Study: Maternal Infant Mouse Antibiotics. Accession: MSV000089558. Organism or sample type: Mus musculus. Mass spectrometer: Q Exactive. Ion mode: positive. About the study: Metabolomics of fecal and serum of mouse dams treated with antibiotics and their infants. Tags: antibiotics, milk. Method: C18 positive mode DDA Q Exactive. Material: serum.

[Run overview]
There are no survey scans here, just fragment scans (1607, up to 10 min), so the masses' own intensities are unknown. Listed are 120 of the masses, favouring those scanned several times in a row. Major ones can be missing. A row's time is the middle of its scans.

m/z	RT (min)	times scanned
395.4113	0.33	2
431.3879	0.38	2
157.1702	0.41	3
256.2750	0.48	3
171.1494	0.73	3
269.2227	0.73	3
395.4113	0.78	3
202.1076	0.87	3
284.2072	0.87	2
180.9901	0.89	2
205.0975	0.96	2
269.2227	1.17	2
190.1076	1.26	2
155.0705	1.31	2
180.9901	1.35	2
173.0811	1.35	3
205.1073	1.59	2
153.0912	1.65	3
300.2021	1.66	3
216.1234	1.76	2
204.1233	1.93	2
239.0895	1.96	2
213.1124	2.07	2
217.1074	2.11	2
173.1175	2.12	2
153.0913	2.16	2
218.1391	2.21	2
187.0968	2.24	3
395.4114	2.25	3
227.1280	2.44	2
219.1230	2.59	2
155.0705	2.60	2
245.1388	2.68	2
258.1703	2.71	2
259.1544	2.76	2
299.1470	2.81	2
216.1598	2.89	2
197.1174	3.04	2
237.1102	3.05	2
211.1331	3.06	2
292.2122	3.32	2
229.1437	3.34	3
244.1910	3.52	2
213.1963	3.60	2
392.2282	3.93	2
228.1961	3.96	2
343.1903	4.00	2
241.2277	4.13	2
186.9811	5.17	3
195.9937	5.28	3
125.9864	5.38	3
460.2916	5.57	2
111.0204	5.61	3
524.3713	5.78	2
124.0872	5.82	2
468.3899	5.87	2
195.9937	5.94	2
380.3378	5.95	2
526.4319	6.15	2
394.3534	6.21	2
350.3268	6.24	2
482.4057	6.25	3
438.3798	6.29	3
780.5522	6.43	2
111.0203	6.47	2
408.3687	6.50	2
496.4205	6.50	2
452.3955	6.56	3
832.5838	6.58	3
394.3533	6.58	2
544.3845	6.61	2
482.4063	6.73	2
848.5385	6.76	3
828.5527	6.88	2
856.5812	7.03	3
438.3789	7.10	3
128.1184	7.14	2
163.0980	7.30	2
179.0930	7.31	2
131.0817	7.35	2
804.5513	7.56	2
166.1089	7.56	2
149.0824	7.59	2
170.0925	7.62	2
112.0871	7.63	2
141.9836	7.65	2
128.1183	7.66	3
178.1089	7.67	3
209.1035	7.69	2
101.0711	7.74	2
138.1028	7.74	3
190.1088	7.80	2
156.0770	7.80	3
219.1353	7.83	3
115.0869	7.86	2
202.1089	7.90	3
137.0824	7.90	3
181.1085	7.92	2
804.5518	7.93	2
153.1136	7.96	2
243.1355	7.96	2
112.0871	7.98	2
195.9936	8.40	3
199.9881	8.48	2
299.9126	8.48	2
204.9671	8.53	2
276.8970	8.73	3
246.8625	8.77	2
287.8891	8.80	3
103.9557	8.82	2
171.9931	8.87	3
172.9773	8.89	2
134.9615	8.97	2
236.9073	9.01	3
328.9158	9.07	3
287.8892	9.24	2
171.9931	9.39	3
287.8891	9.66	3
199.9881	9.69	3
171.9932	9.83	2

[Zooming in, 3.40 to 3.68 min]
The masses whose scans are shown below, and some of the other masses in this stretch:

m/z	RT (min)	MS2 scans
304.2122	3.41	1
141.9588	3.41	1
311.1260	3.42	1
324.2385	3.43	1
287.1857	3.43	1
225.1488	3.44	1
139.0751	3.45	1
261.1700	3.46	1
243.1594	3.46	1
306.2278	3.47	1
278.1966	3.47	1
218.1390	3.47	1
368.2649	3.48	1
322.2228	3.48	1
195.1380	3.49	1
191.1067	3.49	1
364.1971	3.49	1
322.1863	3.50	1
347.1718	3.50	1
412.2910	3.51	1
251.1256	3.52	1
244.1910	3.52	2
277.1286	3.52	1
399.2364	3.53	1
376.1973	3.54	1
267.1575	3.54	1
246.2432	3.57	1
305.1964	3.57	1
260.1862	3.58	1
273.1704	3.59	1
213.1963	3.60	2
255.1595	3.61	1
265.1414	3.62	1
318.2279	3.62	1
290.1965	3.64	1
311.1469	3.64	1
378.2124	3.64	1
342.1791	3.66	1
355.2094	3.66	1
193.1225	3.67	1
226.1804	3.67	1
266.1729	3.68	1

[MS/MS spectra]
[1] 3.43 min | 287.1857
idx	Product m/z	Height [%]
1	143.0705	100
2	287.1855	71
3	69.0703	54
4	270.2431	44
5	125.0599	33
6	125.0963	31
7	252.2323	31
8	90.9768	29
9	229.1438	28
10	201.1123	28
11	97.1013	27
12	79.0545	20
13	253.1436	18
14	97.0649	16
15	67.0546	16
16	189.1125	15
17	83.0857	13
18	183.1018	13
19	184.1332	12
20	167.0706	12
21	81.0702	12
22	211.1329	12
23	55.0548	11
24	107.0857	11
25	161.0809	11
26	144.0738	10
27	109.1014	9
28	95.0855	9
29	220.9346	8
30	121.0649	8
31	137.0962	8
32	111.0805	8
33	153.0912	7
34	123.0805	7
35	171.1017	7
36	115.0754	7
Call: Ion formula C15H27O5+; adduct and structure open. This ion alone may not settle the call.
Peaks:
  55.0548 C4H7+
  67.0546 C5H7+
  69.0703 C5H9+
  79.0545 C6H7+
  81.0702 C6H9+
  83.0857 C6H11+
  95.0855 C7H11+
  97.0649 C6H9O+
  97.1013 C7H13+
  107.0857 C8H11+
  109.1014 C8H13+
  111.0805 C7H11O+
  115.0754 C6H11O2+
  121.0649 C8H9O+
  123.0805 C8H11O+
  125.0599 C7H9O2+
  125.0963 C8H13O+
  137.0962 C9H13O+
  143.0705 C7H11O3+
  153.0912 C9H13O2+
  161.0809 C7H13O4+
  171.1017 C9H15O3+
  183.1018 C10H15O3+
  189.1125 C9H17O4+ loss of C6H10O
  201.1123 C10H17O4+ loss of C5H10O
  211.1329 C12H19O3+ loss of C3H8O2
  229.1438 C12H21O4+ loss of C3H6O
  253.1436 C14H21O4+
  287.1855 precursor

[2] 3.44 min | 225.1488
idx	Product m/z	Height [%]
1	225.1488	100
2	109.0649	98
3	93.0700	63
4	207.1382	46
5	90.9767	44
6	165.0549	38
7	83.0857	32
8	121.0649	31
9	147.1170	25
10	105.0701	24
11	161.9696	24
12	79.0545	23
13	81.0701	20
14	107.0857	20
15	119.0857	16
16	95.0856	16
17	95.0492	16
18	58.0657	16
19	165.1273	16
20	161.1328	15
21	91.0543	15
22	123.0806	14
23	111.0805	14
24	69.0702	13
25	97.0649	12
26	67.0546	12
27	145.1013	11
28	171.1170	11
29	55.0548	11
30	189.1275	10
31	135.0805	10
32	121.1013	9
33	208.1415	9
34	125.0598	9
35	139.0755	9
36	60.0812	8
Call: Ion formula C13H21O3+; adduct and structure open.
Peaks:
  55.0548 C4H7+
  67.0546 C5H7+
  69.0702 C5H9+
  79.0545 C6H7+
  81.0701 C6H9+
  83.0857 C6H11+
  91.0543 C7H7+
  93.0700 C7H9+
  95.0492 C6H7O+
  95.0856 C7H11+
  97.0649 C6H9O+
  105.0701 C8H9+
  107.0857 C8H11+
  109.0649 C7H9O+
  111.0805 C7H11O+
  119.0857 C9H11+
  121.0649 C8H9O+
  121.1013 C9H13+
  123.0806 C8H11O+
  125.0598 C7H9O2+
  135.0805 C9H11O+ loss of C4H10O2
  139.0755 C8H11O2+ loss of C5H10O
  145.1013 C11H13+
  147.1170 C11H15+ loss of C2H6O3
  161.1328 C12H17+ loss of CH2O2 + H2O
  165.1273 C11H17O+ loss of C2H4O2
  171.1170 C13H15+ loss of 3 H2O
  189.1275 C13H17O+ loss of 2 H2O
  207.1382 C13H19O2+ loss of H2O
  225.1488 precursor

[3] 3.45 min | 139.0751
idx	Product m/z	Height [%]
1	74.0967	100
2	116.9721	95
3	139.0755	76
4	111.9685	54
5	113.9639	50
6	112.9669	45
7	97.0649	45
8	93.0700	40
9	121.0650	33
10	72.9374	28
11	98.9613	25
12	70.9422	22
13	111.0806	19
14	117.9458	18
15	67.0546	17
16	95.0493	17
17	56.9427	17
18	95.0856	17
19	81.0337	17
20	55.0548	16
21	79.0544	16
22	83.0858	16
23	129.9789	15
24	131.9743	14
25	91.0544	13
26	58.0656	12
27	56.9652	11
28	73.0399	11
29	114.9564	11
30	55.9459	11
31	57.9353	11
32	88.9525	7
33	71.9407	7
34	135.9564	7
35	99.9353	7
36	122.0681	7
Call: Ion formula C8H11O2+; adduct and structure open. Much of the strong signal is not assigned to this ion.

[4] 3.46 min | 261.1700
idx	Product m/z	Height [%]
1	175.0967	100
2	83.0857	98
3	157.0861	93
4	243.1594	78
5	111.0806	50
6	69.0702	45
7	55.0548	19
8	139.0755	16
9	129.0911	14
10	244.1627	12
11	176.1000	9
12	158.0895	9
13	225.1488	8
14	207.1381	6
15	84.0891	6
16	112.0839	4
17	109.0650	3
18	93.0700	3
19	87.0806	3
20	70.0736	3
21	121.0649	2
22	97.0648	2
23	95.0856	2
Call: Ion C13H25O5+, likely [M+H]+ of C13H24O5; structure open. Likely class: Hydroxy acids and derivatives.
Peaks:
  55.0548 C4H7+
  69.0702 C5H9+
  83.0857 C6H11+
  111.0806 C7H11O+
  129.0911 C7H13O2+
  139.0755 C8H11O2+
  157.0861 C8H13O3+
  175.0967 C8H15O4+ loss of C5H10O
  207.1381 C13H19O2+ loss of 3 H2O
  225.1488 C13H21O3+ loss of 2 H2O
  243.1594 C13H23O4+ loss of H2O
Chance of each structure for C13H24O5 [M+H]+:
  CC(C)(CO)COC(=O)CCCCCCC(=O)O (in silico), p=0.12
  8-(5-hydroxypentoxy)-8-oxooctanoic acid, O=C(O)CCCCCCC(=O)OCCCCCO, p=0.06
  other, p=0.82

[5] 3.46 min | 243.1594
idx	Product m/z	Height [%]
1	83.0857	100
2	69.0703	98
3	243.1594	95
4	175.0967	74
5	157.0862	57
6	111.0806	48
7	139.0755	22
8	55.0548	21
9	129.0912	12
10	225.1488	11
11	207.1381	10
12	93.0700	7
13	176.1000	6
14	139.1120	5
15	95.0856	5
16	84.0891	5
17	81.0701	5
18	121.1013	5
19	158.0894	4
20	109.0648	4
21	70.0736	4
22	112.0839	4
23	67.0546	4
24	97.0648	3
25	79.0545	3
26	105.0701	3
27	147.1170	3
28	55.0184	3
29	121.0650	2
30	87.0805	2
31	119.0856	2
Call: Comes out with scan 4, and together they fit one molecule, C13H24O5, as [M+H]+ there and [M+H-H2O]+ here. So this ion is probably C13H23O4+.
Peaks:
  55.0548 C4H7+
  69.0703 C5H9+
  81.0701 C6H9+
  83.0857 C6H11+
  93.0700 C7H9+
  95.0856 C7H11+
  109.0648 C7H9O+
  111.0806 C7H11O+
  121.1013 C9H13+
  129.0912 C7H13O2+
  139.0755 C8H11O2+
  139.1120 C9H15O+
  157.0862 C8H13O3+ loss of C5H10O
  175.0967 C8H15O4+ loss of C5H8
  207.1381 C13H19O2+ loss of 2 H2O
  225.1488 C13H21O3+ loss of H2O
  243.1594 precursor

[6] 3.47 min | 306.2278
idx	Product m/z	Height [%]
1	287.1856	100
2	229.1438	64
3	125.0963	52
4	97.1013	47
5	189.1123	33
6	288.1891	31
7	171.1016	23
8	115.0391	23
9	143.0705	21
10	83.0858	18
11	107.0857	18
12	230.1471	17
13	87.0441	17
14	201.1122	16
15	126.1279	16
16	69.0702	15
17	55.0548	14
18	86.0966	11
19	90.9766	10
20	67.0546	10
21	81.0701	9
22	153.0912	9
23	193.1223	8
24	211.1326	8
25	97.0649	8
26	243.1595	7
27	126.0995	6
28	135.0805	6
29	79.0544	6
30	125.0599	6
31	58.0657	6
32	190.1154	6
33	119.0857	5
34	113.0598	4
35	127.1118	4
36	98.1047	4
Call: Ion formula C15H32NO5+; adduct and structure open. This ion alone may not settle the call.
Peaks:
  55.0548 C4H7+
  58.0657 C3H8N+
  67.0546 C5H7+
  69.0702 C5H9+
  79.0544 C6H7+
  81.0701 C6H9+
  83.0858 C6H11+
  86.0966 C5H12N+
  87.0441 C4H7O2+
  97.0649 C6H9O+
  97.1013 C7H13+
  107.0857 C8H11+
  113.0598 C6H9O2+
  115.0391 C5H7O3+
  119.0857 C9H11+
  125.0599 C7H9O2+
  125.0963 C8H13O+
  126.1279 C8H16N+
  127.1118 C8H15O+
  135.0805 C9H11O+
  143.0705 C7H11O3+
  153.0912 C9H13O2+
  189.1123 C9H17O4+
  193.1223 C12H17O2+
  211.1326 C12H19O3+
  229.1438 C12H21O4+
  243.1595 C13H23O4+

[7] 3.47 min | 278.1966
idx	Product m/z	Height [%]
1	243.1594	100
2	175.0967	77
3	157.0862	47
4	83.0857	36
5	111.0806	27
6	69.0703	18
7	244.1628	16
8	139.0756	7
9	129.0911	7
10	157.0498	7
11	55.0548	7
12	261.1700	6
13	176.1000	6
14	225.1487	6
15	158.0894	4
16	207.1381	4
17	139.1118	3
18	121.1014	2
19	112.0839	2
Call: Comes out with scan 4, and together they fit one molecule, C13H24O5, as [M+H]+ there and [M+NH4]+ here. That would make the ion C13H28NO5+.
Peaks:
  55.0548 C4H7+
  69.0703 C5H9+
  83.0857 C6H11+
  111.0806 C7H11O+
  129.0911 C7H13O2+
  139.0756 C8H11O2+
  175.0967 C8H15O4+
  207.1381 C13H19O2+
  225.1487 C13H21O3+ loss of 2 H2O + NH3
  243.1594 C13H23O4+ loss of H2O + NH3
  261.1700 C13H25O5+ loss of NH3
Chance of each structure for C13H24O5 [M+NH4]+:
  CC(C)(CO)COC(=O)CCCCCCC(=O)O (in silico), p=0.17
  8-(5-hydroxypentoxy)-8-oxooctanoic acid, O=C(O)CCCCCCC(=O)OCCCCCO, p=0.08
  other, p=0.75

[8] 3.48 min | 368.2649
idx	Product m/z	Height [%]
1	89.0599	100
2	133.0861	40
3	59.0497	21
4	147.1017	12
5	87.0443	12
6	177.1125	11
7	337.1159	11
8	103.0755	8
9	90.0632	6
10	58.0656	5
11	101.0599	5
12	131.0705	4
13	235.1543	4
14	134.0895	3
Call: Ion C17H38NO7+, likely [M+NH4]+ of C17H34O7; structure open.
Peaks:
  59.0497 C3H7O+
  87.0443 C4H7O2+
  89.0599 C4H9O2+
  101.0599 C5H9O2+
  103.0755 C5H11O2+
  131.0705 C6H11O3+
  133.0861 C6H13O3+
  147.1017 C7H15O3+
  177.1125 C8H17O4+

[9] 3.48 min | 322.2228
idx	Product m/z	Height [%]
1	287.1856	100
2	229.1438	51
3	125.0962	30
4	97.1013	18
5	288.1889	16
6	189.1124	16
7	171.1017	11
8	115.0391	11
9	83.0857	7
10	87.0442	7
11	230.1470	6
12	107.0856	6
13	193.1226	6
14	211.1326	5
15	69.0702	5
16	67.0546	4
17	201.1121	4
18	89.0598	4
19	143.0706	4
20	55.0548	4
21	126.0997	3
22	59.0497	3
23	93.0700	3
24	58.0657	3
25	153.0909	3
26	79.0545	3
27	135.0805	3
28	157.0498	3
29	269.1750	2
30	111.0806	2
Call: Tentatively bis(3-hydroxypropyl) nonanedioate, O=C(CCCCCCCC(=O)OCCCO)OCCCO or a related isomer (C15H28O6, [M+NH4]+).
Peaks:
  67.0546 C5H7+
  69.0702 C5H9+
  83.0857 C6H11+
  87.0442 C4H7O2+
  89.0598 C4H9O2+
  97.1013 C7H13+
  107.0856 C8H11+
  115.0391 C5H7O3+
  125.0962 C8H13O+
  171.1017 C9H15O3+
  189.1124 C9H17O4+
  193.1226 C12H17O2+
  211.1326 C12H19O3+
  229.1438 C12H21O4+
  287.1856 C15H27O5+ loss of H2O + NH3
Chance of each structure for C15H28O6 [M+NH4]+:
  bis(3-hydroxypropyl) nonanedioate, O=C(CCCCCCCC(=O)OCCCO)OCCCO, p=0.41
  bis(2-hydroxypropyl) nonanedioate, CC(O)COC(=O)CCCCCCCC(=O)OCC(C)O, p=0.11
  other, p=0.48

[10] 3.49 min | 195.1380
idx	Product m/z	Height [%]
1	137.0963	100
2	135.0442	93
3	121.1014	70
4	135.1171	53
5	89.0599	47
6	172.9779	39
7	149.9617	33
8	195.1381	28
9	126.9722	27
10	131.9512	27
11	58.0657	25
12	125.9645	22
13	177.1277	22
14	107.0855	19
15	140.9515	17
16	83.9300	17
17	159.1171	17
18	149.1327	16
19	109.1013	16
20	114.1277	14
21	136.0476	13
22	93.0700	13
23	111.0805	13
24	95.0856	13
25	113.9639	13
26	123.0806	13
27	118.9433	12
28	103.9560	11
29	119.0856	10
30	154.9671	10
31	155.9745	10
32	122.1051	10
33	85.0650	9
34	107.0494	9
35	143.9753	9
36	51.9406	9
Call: Ion formula C12H19O2+; adduct and structure open. This scan alone may not settle the call.
Peaks:
  85.0650 C5H9O+
  93.0700 C7H9+
  95.0856 C7H11+
  107.0494 C7H7O+ loss of C5H12O
  107.0855 C8H11+ loss of C4H8O2
  109.1013 C8H13+ loss of C4H6O2
  111.0805 C7H11O+ loss of C5H8O
  119.0856 C9H11+ loss of C3H8O2
  121.1014 C9H13+ loss of C3H6O2
  123.0806 C8H11O+ loss of C4H8O
  135.1171 C10H15+ loss of C2H4O2
  137.0963 C9H13O+ loss of C3H6O
  149.1327 C11H17+ loss of CH2O2
  159.1171 C12H15+ loss of 2 H2O
  177.1277 C12H17O+ loss of H2O
  195.1381 precursor

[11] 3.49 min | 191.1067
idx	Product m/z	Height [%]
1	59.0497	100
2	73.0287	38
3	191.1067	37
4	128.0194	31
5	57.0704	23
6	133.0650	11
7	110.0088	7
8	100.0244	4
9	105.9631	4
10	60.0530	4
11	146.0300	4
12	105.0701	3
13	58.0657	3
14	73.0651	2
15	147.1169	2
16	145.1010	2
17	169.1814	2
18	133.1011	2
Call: Ion formula probably C12H15O2+.
Peaks:
  57.0704 C4H9+
  59.0497 C3H7O+
  73.0287 C3H5O2+
  133.0650 C9H9O+ loss of C3H6O
  191.1067 precursor

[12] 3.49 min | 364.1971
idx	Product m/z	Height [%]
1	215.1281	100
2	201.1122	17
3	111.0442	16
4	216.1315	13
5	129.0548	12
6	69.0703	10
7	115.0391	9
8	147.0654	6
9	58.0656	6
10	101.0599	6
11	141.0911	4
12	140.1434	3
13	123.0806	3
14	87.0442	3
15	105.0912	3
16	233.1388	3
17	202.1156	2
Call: Ion C16H30NO8+, likely [M+NH4]+ of C16H26O8; structure open. Likely class: Carboxylic acids and derivatives.
Peaks:
  69.0703 C5H9+
  101.0599 C5H9O2+
  111.0442 C6H7O2+
  115.0391 C5H7O3+
  129.0548 C6H9O3+
  147.0654 C6H11O4+
  201.1122 C10H17O4+
  215.1281 C11H19O4+

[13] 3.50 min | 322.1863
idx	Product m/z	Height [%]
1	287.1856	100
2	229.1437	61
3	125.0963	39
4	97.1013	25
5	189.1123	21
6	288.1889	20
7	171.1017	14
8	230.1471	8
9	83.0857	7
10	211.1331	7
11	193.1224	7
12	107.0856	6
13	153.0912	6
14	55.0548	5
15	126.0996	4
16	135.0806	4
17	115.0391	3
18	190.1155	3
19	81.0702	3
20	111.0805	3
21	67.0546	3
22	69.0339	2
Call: Ion C14H28NO7+, likely [M+NH4]+ of C14H24O7; structure open. This scan alone may not settle the call.
Peaks:
  55.0548 C4H7+
  83.0857 C6H11+
  97.1013 C7H13+
  107.0856 C8H11+
  125.0963 C8H13O+
  153.0912 C9H13O2+
  171.1017 C9H15O3+
  189.1123 C9H17O4+
  193.1224 C12H17O2+
  211.1331 C12H19O3+
  229.1437 C12H21O4+ loss of C2H7NO3

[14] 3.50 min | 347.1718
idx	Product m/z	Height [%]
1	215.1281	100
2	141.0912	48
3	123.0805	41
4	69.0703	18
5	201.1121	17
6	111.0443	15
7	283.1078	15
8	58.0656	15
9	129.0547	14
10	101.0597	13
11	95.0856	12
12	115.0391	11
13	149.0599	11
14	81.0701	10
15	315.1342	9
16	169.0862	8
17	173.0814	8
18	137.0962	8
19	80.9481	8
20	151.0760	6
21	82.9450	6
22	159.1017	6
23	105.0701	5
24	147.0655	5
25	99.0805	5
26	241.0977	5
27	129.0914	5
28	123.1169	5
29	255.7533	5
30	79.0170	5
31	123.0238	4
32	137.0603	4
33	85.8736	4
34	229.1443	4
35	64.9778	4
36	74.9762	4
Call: Elutes with scan 12, and the two masses fit one molecule, C16H26O8, as [M+NH4]+ there and [M+H]+ here. So this ion is probably C16H27O8+.
Peaks:
  69.0703 C5H9+
  81.0701 C6H9+
  95.0856 C7H11+
  99.0805 C6H11O+
  101.0597 C5H9O2+
  105.0701 C8H9+
  111.0443 C6H7O2+
  115.0391 C5H7O3+
  123.0805 C8H11O+
  123.1169 C9H15+
  129.0547 C6H9O3+
  129.0914 C7H13O2+
  137.0603 C8H9O2+
  137.0962 C9H13O+
  141.0912 C8H13O2+
  147.0655 C6H11O4+
  149.0599 C9H9O2+
  151.0760 C9H11O2+
  159.1017 C8H15O3+
  169.0862 C9H13O3+
  173.0814 C8H13O4+
  201.1121 C10H17O4+
  215.1281 C11H19O4+
  229.1443 C12H21O4+

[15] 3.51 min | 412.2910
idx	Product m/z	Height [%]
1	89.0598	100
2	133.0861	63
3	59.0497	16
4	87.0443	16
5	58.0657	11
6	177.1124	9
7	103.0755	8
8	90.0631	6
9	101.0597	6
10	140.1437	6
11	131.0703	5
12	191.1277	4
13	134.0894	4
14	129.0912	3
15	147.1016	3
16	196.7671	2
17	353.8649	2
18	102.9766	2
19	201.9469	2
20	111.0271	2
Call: Ion C19H42NO8+, likely [M+NH4]+ of C19H38O8; structure open.
Peaks:
  59.0497 C3H7O+
  87.0443 C4H7O2+
  89.0598 C4H9O2+
  101.0597 C5H9O2+
  103.0755 C5H11O2+
  131.0703 C6H11O3+
  133.0861 C6H13O3+
  177.1124 C8H17O4+
  191.1277 C9H19O4+

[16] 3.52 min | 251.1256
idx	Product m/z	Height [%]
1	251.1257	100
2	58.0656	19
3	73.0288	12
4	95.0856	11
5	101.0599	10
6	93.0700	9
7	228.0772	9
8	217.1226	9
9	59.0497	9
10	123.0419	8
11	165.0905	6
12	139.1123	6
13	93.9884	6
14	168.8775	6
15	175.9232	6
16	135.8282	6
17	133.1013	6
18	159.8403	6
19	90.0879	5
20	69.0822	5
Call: Ion formula probably C12H20NaO4+. This scan alone may not settle the call.

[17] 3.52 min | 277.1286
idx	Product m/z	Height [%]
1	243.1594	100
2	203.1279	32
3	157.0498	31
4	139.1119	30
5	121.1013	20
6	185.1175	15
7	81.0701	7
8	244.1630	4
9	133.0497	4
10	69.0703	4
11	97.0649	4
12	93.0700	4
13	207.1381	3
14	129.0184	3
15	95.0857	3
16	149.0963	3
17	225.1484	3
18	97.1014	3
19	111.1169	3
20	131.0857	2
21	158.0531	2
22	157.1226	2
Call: Ion formula C12H21O7+; adduct and structure open.
Peaks:
  69.0703 C5H9+
  81.0701 C6H9+
  121.1013 C9H13+
  133.0497 C5H9O4+
  139.1119 C9H15O+
  157.0498 C7H9O4+
  185.1175 C10H17O3+ loss of C2H4O4
  203.1279 C10H19O4+ loss of C2H2O3

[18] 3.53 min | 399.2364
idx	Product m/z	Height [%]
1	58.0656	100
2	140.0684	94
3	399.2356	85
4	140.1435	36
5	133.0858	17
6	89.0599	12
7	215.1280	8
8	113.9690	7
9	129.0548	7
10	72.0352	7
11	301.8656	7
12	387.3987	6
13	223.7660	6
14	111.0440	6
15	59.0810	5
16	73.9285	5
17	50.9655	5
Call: Small ions: 140.1435 C9H18N+, 133.0858 C6H13O3+, 129.0548 C6H9O3+, 111.0440 C6H7O2+, 89.0599 C4H9O2+, 58.0656 C3H8N+. No confident formula. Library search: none.

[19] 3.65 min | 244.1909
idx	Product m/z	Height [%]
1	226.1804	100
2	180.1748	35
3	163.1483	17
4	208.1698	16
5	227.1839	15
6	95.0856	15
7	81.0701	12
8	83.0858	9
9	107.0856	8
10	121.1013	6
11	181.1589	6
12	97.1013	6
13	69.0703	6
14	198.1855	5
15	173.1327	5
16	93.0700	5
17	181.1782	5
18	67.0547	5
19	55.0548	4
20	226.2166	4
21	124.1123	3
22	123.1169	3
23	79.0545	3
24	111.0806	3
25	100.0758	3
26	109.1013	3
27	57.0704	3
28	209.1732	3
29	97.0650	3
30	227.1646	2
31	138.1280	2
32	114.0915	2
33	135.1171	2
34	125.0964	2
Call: Ion C13H26NO3+, likely [M+H]+ of C13H25NO3; structure open. Likely class: Fatty Acyls.
Peaks:
  67.0547 C5H7+
  69.0703 C5H9+
  81.0701 C6H9+
  83.0858 C6H11+
  93.0700 C7H9+
  95.0856 C7H11+
  97.1013 C7H13+
  107.0856 C8H11+
  121.1013 C9H13+
  163.1483 C12H19+
  173.1327 C13H17+
  180.1748 C12H22N+ loss of CH2O2 + H2O
  181.1589 C12H21O+ loss of CH5NO2
  198.1855 C12H24NO+ loss of CH2O2
  208.1698 C13H22NO+ loss of 2 H2O
  226.1804 C13H24NO2+ loss of H2O
Chance of each structure for C13H25NO3 [M+H]+:
  13-amino-13-oxotridecanoic acid, NC(=O)CCCCCCCCCCCC(=O)O (in silico), p=0.21
  other, p=0.79

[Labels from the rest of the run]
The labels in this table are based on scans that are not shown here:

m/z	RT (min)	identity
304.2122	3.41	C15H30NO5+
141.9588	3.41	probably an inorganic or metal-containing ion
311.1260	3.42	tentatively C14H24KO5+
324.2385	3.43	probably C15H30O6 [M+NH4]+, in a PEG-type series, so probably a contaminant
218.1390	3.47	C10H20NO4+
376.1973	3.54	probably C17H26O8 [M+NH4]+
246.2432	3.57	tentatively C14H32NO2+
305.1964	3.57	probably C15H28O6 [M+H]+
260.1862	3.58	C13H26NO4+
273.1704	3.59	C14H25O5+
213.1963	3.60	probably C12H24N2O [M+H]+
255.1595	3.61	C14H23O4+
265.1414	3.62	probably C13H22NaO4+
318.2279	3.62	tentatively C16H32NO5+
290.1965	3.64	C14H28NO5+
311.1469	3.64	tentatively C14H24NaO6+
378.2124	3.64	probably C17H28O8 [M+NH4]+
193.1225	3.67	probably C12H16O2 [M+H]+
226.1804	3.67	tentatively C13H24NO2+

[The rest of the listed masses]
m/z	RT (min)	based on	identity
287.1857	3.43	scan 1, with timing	probably [M+H-H2O]+ of the molecule that gives 322.2228 (tentatively bis(3-hydroxypropyl) nonanedioate or an isomer), usually a lab contaminant
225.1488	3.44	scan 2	C13H21O3+
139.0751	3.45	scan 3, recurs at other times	probably C8H11O2+ (the spectrum may be mixed) (perhaps background, or a peak's tail)
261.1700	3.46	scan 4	probably C13H24O5 [M+H]+
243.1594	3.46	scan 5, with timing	probably [M+H-H2O]+ of the molecule that gives 261.1700 (C13H24O5)
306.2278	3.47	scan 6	probably C15H32NO5+
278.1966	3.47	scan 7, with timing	probably [M+NH4]+ of the molecule that gives 261.1700 (C13H24O5)
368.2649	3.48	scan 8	probably C17H34O7 [M+NH4]+, in a PEG-type series, so probably a contaminant
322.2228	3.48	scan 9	tentatively bis(3-hydroxypropyl) nonanedioate or an isomer, C15H28O6 [M+NH4]+, usually a lab contaminant
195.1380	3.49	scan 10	probably C12H19O2+
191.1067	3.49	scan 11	tentatively C12H15O2+
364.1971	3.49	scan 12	probably C16H26O8 [M+NH4]+
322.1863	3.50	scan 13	probably C14H24O7 [M+NH4]+
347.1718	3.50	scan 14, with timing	probably [M+H]+ of the molecule that gives 364.1971 (C16H26O8)
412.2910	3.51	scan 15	probably C19H38O8 [M+NH4]+, in a PEG-type series, so probably a contaminant
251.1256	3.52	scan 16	tentatively C12H20NaO4+
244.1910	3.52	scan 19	probably C13H25NO3 [M+H]+
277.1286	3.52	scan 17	C12H21O7+
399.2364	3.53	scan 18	unknown
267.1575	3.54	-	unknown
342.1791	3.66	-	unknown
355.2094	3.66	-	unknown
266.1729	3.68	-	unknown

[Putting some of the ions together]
- At 3.46 min, 3 masses probably come from one molecule, C13H24O5: 261.1700 [M+H]+, 278.1966 [M+NH4]+ and 243.1594 [M+H-H2O]+.
- At 3.48 min, 2 masses probably come from one molecule, tentatively bis(3-hydroxypropyl) nonanedioate or an isomer (C15H28O6), usually a lab contaminant: 322.2228 [M+NH4]+ and 287.1857 [M+H-H2O]+.
- At 3.49 min, 2 masses probably come from one molecule, C16H26O8: 364.1971 [M+NH4]+ and 347.1718 [M+H]+.